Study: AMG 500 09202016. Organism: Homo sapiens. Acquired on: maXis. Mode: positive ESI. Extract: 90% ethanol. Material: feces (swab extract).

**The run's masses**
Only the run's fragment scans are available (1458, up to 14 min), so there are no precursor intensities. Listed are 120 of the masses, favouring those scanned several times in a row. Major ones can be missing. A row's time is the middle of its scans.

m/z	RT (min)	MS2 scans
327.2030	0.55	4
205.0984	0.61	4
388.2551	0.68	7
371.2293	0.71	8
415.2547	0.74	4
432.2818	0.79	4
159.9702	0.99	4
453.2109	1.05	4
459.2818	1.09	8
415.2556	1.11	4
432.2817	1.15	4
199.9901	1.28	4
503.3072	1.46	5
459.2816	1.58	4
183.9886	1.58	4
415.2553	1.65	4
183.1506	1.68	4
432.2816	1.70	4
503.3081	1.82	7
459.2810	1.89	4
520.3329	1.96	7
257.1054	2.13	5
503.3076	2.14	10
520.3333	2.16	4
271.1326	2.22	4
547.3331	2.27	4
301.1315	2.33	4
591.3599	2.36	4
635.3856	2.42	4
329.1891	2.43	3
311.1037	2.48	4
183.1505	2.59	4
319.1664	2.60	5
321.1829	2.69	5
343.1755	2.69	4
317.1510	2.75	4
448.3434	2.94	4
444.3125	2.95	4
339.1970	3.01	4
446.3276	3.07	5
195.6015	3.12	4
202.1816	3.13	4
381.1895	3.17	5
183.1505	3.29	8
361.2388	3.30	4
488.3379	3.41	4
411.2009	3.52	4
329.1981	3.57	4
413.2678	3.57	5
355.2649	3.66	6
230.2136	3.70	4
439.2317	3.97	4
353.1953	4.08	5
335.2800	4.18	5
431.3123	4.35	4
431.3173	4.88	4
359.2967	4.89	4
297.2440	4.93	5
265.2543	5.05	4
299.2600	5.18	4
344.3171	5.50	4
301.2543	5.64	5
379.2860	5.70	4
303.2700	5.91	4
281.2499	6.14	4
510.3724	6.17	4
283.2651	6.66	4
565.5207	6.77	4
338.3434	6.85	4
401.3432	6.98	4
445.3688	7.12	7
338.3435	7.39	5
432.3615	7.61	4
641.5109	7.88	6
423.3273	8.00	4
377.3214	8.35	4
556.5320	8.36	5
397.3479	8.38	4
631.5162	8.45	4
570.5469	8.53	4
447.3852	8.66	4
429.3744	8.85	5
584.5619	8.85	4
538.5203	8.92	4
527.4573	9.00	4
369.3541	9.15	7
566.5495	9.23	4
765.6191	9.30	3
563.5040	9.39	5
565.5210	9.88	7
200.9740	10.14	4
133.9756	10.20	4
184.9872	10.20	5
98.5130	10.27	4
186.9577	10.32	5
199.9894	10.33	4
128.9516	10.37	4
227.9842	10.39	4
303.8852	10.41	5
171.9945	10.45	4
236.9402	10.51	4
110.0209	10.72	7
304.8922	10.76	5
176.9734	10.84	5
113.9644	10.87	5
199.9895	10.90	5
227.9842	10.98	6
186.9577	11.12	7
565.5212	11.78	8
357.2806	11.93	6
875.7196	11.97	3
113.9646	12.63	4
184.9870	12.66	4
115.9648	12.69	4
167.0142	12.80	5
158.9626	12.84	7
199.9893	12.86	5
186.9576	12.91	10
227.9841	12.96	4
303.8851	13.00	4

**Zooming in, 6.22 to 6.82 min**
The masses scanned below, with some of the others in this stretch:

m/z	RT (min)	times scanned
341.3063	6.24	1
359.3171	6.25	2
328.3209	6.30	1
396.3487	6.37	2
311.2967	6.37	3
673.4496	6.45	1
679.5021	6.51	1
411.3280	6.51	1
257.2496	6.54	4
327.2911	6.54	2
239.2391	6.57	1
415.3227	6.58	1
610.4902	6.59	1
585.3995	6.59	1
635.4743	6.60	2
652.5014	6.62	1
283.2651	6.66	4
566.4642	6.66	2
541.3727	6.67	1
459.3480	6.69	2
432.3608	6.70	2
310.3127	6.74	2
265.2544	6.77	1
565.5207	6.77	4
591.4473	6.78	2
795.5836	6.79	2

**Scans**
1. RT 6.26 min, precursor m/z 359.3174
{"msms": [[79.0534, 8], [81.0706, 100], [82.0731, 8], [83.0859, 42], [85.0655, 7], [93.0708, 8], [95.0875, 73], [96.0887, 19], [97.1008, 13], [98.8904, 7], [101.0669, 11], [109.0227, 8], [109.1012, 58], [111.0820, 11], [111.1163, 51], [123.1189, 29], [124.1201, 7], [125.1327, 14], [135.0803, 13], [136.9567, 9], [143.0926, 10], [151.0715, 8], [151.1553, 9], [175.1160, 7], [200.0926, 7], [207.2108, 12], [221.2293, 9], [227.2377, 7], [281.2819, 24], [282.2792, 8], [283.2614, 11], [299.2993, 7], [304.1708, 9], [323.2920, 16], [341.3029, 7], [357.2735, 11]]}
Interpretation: C21H43O4+; most likely C21H42O4 as [M+H]+. No structure assigned. Confidence 0.94. Class: Fatty Acyls.
Possible structures for C21H42O4 [M+H]+ (probability): CCCCCCCCCCCCCCCC(O)CC(O)COC(C)=O (in silico) 0.15; not listed 0.85
Fragment ions: m/z 227.2377 C15H31O+; m/z 135.0803 C9H11O+; m/z 125.1327 C9H17+; m/z 123.1189 C9H15+; m/z 111.1163 C8H15+; m/z 111.0820 C7H11O+; m/z 109.1012 C8H13+; m/z 97.1008 C7H13+; m/z 95.0875 C7H11+; m/z 93.0708 C7H9+; m/z 85.0655 C5H9O+; m/z 83.0859 C6H11+; m/z 81.0706 C6H9+; m/z 79.0534 C6H7+

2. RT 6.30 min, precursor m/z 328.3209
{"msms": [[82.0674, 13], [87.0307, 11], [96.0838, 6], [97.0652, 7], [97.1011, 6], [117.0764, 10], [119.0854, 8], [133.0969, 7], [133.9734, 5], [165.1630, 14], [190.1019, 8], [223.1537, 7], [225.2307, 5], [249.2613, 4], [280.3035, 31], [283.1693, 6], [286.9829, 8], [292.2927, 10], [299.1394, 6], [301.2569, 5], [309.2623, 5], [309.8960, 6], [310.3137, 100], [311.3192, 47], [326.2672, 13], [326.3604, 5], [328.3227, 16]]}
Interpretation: Best ion formula, uncertain: C20H42NO2+. Confidence 0.89.
Possible structures for C20H41NO2 [M+H]+ (probability): N,N-Dimethylsphingosine, CCCCCCCCCCCCCC=CC(O)C(CO)N(C)C 0.14; 6-(tetradecylamino)hexanoic acid, CCCCCCCCCCCCCCNCCCCCC(=O)O 0.08; 2-(methylamino)nonadec-4-ene-1,3-diol, CCCCCCCCCCCCCCC=CC(O)C(CO)NC 0.05; not listed 0.73
Fragment ions: m/z 328.3227 C20H42NO2+ precursor; m/z 310.3137 C20H40NO+ loss of H2O; m/z 280.3035 C19H38N+ loss of CH4O2; m/z 249.2613 C18H33+; m/z 119.0854 C9H11+; m/z 97.1011 C7H13+; m/z 97.0652 C6H9O+

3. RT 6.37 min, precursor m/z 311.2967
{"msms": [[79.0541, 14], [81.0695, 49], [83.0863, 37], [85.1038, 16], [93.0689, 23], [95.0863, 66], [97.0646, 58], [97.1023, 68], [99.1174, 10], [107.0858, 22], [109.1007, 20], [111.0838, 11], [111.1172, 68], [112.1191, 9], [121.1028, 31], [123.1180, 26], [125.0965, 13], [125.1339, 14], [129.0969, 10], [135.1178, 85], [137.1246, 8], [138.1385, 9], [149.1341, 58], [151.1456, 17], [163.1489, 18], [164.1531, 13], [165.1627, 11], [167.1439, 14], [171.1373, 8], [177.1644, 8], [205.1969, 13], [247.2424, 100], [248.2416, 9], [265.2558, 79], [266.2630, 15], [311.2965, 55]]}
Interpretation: FA 18:1 ethyl ester, C20H38O2, [M+H]+ (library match).
Fragment ions: m/z 311.2965 C20H39O2+ precursor; m/z 265.2558 C18H33O+ loss of C2H6O; m/z 247.2424 C18H31+; m/z 167.1439 C11H19O+; m/z 163.1489 C12H19+; m/z 149.1341 C11H17+; m/z 135.1178 C10H15+; m/z 125.1339 C9H17+; m/z 125.0965 C8H13O+; m/z 123.1180 C9H15+; m/z 121.1028 C9H13+; m/z 111.1172 C8H15+; m/z 109.1007 C8H13+; m/z 107.0858 C8H11+; m/z 97.1023 C7H13+; m/z 97.0646 C6H9O+; m/z 95.0863 C7H11+; m/z 83.0863 C6H11+; m/z 81.0695 C6H9+; m/z 79.0541 C6H7+

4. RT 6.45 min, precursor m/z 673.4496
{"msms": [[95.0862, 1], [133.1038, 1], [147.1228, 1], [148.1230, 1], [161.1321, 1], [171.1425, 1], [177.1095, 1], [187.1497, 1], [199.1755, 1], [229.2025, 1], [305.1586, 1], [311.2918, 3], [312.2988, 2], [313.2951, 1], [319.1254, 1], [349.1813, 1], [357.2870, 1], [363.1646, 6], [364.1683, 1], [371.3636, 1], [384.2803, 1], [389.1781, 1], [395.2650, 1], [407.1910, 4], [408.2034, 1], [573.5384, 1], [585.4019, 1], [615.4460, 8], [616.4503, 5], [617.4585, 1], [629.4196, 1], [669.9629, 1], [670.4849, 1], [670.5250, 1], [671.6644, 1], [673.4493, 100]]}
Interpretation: [M+Na]+ of C34H66O11; probably CCCCCCCCCCCCCCCCCC(=O)OCCOCCOCCOCCOCCOCCOCCOCC(=O)O or a near isomer. Confidence 0.71.
Fragment ions: m/z 673.4493 C34H66NaO11+ precursor; m/z 617.4585 C32H66NaO9+ loss of C2O2; m/z 395.2650 C19H39O8+; m/z 389.1781 C16H30NaO9+; m/z 319.1254 C10H23O11+; m/z 187.1497 C14H19+; m/z 95.0862 C7H11+

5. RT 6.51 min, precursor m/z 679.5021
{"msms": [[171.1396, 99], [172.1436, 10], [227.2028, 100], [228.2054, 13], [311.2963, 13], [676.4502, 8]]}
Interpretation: [M+H]+ of C36H70O11; probably CCCCCCCCCCCC(=O)OCCOCCOCCOCCOCCOCCOCCOCCOC(=O)CCCCCCC or a near isomer. Confidence 0.74.
Fragment ions: m/z 311.2963 C20H39O2+; m/z 227.2028 C14H27O2+; m/z 171.1396 C10H19O2+

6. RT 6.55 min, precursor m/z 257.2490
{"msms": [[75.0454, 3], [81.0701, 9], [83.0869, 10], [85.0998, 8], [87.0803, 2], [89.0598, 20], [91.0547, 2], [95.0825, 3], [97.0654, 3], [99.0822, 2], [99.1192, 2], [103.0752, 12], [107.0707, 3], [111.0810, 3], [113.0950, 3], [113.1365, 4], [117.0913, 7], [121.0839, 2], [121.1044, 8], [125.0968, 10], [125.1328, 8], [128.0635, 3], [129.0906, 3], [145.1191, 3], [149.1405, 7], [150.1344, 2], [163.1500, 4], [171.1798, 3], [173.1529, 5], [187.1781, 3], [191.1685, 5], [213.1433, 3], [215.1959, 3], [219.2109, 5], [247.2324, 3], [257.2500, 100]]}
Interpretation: Composition C16H33O2+; not identified further.

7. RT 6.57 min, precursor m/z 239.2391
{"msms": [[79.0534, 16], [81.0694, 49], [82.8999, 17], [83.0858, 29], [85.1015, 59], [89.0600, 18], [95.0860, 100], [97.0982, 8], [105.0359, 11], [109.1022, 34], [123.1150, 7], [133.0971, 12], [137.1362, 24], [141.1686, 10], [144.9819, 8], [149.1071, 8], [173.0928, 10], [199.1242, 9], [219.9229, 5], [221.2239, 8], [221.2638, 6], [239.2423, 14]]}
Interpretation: Composition C16H31O+; not identified further. A better scan would help confirm this. Confidence 0.98.
Possible structures for C16H32O2 [M+H-H2O]+ (probability): Palmitic acid, CCCCCCCCCCCCCCCC(=O)O 0.32; 2,3-dimethyltetradecanoic acid, CCCCCCCCCCCC(C)C(C)C(=O)O 0.06; not listed 0.62
Fragment ions: m/z 109.1022 C8H13+; m/z 95.0860 C7H11+; m/z 85.1015 C6H13+; m/z 83.0858 C6H11+; m/z 81.0694 C6H9+; m/z 79.0534 C6H7+

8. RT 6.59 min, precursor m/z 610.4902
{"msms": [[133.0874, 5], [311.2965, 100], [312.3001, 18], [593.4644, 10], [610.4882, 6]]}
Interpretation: [M+NH4]+ of C32H64O9; a weak lead is CCCCCCCCCCCCCCCCCC(=O)OCCOCCOCCOCCOCCOCCOCCO or something close to it. Confidence 0.58. Class: Fatty Acyls.
Fragment ions: m/z 610.4882 C32H68NO9+ precursor; m/z 593.4644 C32H65O9+ loss of NH3; m/z 311.2965 C20H39O2+

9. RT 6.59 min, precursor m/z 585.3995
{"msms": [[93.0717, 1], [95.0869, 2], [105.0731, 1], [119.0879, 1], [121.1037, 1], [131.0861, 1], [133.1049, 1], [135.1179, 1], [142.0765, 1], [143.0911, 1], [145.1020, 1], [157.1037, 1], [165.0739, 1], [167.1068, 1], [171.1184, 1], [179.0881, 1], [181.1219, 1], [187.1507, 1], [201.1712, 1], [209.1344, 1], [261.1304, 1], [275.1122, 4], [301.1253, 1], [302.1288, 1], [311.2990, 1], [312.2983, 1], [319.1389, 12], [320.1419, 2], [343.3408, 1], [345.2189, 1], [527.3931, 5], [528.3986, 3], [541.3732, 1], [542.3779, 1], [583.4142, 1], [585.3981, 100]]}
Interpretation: [M+Na]+ of C30H58O9; a weak lead is CCCCCCCCCCCCCCCCCC(=O)OCCOCCOCCOCCOCCOCC(=O)O or something close to it. Confidence 0.67. Class: Carboxylic acids and derivatives.
Fragment ions: m/z 585.3981 C30H58NaO9+ precursor; m/z 311.2990 C20H39O2+; m/z 209.1344 C16H17+; m/z 187.1507 C14H19+; m/z 179.0881 C14H11+; m/z 171.1184 C13H15+; m/z 145.1020 C11H13+; m/z 135.1179 C10H15+; m/z 131.0861 C10H11+; m/z 95.0869 C7H11+; m/z 93.0717 C7H9+

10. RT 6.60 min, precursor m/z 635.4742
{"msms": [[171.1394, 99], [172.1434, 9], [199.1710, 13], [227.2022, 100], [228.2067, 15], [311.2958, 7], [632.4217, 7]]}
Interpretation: [M+H]+ of C34H66O10; a weak lead is CCCCCCCCCCCC(=O)OCCOCCOCCOCCOCCOCCOCCOC(=O)CCCCCCC or something close to it. Confidence 0.69.
Fragment ions: m/z 311.2958 C20H39O2+; m/z 227.2022 C14H27O2+; m/z 199.1710 C12H23O2+; m/z 171.1394 C10H19O2+

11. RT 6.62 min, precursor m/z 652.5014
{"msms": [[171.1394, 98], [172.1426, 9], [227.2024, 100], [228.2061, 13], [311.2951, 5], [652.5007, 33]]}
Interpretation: Comes out with scan 10, and together they fit one molecule, C34H66O10, as [M+H]+ there and [M+NH4]+ here. [M+NH4]+ of C34H66O10; a weak lead is CCCCCCCCCCCC(=O)OCCOCCOCCOCCOCCOCCOCCOC(=O)CCCCCCC or something close to it. Confidence 0.68. Class: Fatty Acyls.
Fragment ions: m/z 652.5007 C34H70NO10+ precursor; m/z 311.2951 C20H39O2+; m/z 227.2024 C14H27O2+; m/z 171.1394 C10H19O2+

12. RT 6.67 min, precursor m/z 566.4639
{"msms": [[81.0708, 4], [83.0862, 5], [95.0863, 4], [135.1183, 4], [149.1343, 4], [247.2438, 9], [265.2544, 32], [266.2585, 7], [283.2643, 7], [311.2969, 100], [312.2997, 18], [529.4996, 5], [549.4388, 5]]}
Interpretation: [M+NH4]+ of C30H60O8; a weak lead is CCCCCCCCCCCCCCCCCC(=O)OCCOCCOCCOCCOCCOCCO or something close to it. Confidence 0.50.
Possible structures for C30H60O8 [M+NH4]+ (probability): CCCCCCCCCCCCCCCCCC(=O)OCCOCCOCCOCCOCCOCCO 0.35; CCCCCCCCCCCCCCCC(=O)OCCOCCOCCOCCOCCOCCOCC 0.03; not listed 0.62
Fragment ions: m/z 549.4388 C30H61O8+ loss of NH3; m/z 311.2969 C20H39O2+; m/z 283.2643 C18H35O2+; m/z 265.2544 C18H33O+; m/z 247.2438 C18H31+; m/z 149.1343 C11H17+; m/z 135.1183 C10H15+; m/z 95.0863 C7H11+; m/z 83.0862 C6H11+; m/z 81.0708 C6H9+

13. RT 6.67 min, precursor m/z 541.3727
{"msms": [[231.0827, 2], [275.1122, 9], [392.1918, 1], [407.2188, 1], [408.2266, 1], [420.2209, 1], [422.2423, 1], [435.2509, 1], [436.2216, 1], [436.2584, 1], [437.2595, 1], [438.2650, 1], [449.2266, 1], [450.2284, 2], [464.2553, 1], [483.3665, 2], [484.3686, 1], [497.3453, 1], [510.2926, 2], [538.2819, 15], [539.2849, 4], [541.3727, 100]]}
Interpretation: Composition C28H54NaO8+; not identified further. A better scan would help confirm this.

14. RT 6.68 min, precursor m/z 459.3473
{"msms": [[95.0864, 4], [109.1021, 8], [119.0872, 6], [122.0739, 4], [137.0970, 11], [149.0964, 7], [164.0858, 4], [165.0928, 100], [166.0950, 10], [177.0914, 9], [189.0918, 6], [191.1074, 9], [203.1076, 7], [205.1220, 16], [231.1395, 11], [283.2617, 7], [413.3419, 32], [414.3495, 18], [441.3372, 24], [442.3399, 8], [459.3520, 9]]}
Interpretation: C29H47O4+; most likely C29H46O4 as [M+H]+. No structure assigned. Confidence 0.86.
Fragment ions: m/z 459.3520 C29H47O4+ precursor; m/z 441.3372 C29H45O3+ loss of H2O; m/z 413.3419 C28H45O2+ loss of CH2O2; m/z 231.1395 C15H19O2+; m/z 205.1220 C13H17O2+; m/z 203.1076 C13H15O2+; m/z 191.1074 C12H15O2+; m/z 189.0918 C12H13O2+; m/z 177.0914 C11H13O2+; m/z 165.0928 C10H13O2+; m/z 149.0964 C10H13O+; m/z 137.0970 C9H13O+; m/z 119.0872 C9H11+; m/z 109.1021 C8H13+; m/z 95.0864 C7H11+

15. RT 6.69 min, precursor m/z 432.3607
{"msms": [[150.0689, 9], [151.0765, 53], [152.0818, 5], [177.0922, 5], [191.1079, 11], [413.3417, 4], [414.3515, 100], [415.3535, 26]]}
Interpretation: Precursor loses H2O to 414.3515. Ranked ion formulas (unconfirmed): C26H46N3O2+, score 0.87; C24H51NO3P+, score 0.11. The first would be C26H45N3O2 as [M+H]+. Under C26H46N3O2+: fragments: 414.3515 C26H44N3O+, 191.1079 C12H15O2+, 177.0922 C11H13O2+, 151.0765 C9H11O2+. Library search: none.

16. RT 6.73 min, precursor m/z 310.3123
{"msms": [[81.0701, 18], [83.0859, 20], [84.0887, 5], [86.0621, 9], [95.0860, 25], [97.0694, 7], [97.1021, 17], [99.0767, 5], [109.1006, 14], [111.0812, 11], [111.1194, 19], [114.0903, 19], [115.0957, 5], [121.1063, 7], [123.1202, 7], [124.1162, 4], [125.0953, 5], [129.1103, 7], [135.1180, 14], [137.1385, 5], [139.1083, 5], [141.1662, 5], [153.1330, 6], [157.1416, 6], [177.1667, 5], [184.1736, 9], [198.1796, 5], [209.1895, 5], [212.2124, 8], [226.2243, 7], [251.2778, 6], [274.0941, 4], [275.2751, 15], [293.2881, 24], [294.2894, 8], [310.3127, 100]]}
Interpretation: Likely the lipid FA 20:1 amide (C20H39NO, [M+H]+).

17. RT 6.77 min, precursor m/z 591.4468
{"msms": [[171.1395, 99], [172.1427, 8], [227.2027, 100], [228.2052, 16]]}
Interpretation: [M+H]+ of C32H62O9; probably CCCCCCCCCCCC(=O)OCCOCCOCCOCCOCCOCCOC(=O)CCCCCCC or a near isomer. Confidence 0.73.
Fragment ions: m/z 227.2027 C14H27O2+; m/z 171.1395 C10H19O2+

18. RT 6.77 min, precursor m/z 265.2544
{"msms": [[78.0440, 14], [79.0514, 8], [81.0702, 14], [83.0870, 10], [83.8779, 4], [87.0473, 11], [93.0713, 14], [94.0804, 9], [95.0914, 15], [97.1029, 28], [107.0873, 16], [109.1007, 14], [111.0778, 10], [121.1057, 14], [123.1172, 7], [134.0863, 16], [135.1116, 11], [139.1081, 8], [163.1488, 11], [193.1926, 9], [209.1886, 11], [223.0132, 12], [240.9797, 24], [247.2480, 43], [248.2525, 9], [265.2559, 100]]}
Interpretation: Best ion formula, uncertain: C18H33O+. Possibly formed in the source.

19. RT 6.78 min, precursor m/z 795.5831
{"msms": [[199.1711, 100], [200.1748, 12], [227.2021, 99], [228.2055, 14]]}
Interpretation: [M+H]+ of C42H82O13; a weak lead is CCCCCCCCCCCC(=O)OCCOCCOCCOCCOCCOCCOCCOCCOCCOCCOC(=O)CCCCCCCCC or something close to it. Confidence 0.68.
Fragment ions: m/z 227.2021 C14H27O2+; m/z 199.1711 C12H23O2+

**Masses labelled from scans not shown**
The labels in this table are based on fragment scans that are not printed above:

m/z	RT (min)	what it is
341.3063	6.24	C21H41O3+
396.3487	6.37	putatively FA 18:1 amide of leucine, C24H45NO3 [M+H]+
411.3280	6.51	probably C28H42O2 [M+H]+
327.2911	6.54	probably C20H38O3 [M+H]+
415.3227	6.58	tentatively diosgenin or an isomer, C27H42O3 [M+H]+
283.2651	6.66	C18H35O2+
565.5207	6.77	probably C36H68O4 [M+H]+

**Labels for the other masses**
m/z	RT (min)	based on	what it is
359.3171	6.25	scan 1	probably C21H42O4 [M+H]+
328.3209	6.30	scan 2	tentatively C20H42NO2+
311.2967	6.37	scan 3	putatively FA 18:1 ethyl ester, C20H38O2 [M+H]+
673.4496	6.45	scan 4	likely CCCCCCCCCCCCCCCCCC(=O)OCCOCCOCCOCCOCCOCCOCCOCC(=O)O or an isomer, C34H66O11 [M+Na]+, usually a lab contaminant
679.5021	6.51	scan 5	likely CCCCCCCCCCCC(=O)OCCOCCOCCOCCOCCOCCOCCOCCOC(=O)CCCCCCC or an isomer, C36H70O11 [M+H]+, usually a lab contaminant
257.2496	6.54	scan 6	probably C16H33O2+
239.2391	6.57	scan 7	probably C16H31O+
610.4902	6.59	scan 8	tentatively CCCCCCCCCCCCCCCCCC(=O)OCCOCCOCCOCCOCCOCCOCCO or an isomer, C32H64O9 [M+NH4]+, usually a lab contaminant
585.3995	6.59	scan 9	tentatively CCCCCCCCCCCCCCCCCC(=O)OCCOCCOCCOCCOCCOCC(=O)O or an isomer, C30H58O9 [M+Na]+, usually a lab contaminant
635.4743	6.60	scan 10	tentatively CCCCCCCCCCCC(=O)OCCOCCOCCOCCOCCOCCOCCOC(=O)CCCCCCC or an isomer, C34H66O10 [M+H]+, usually a lab contaminant
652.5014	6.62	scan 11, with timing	probably [M+NH4]+ of the molecule that gives 635.4743 (C34H66O10), usually a lab contaminant
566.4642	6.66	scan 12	tentatively CCCCCCCCCCCCCCCCCC(=O)OCCOCCOCCOCCOCCOCCO or an isomer, C30H60O8 [M+NH4]+, usually a lab contaminant
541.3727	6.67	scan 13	probably C28H54NaO8+
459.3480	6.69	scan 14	probably C29H46O4 [M+H]+
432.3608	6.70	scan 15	unassigned
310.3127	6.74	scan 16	likely FA 20:1 amide, C20H39NO [M+H]+
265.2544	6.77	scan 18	tentatively C18H33O+
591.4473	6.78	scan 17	likely CCCCCCCCCCCC(=O)OCCOCCOCCOCCOCCOCCOC(=O)CCCCCCC or an isomer, C32H62O9 [M+H]+, usually a lab contaminant
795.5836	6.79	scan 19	tentatively CCCCCCCCCCCC(=O)OCCOCCOCCOCCOCCOCCOCCOCCOCCOCCOC(=O)CCCCCCCCC or an isomer, C42H82O13 [M+H]+, usually a lab contaminant

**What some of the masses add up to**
- At 6.60 min, 2 masses probably come from one molecule, tentatively CCCCCCCCCCCC(=O)OCCOCCOCCOCCOCCOCCOCCOC(=O)CCCCCCC or an isomer (C34H66O10), usually a lab contaminant: 635.4743 [M+H]+ and 652.5014 [M+NH4]+.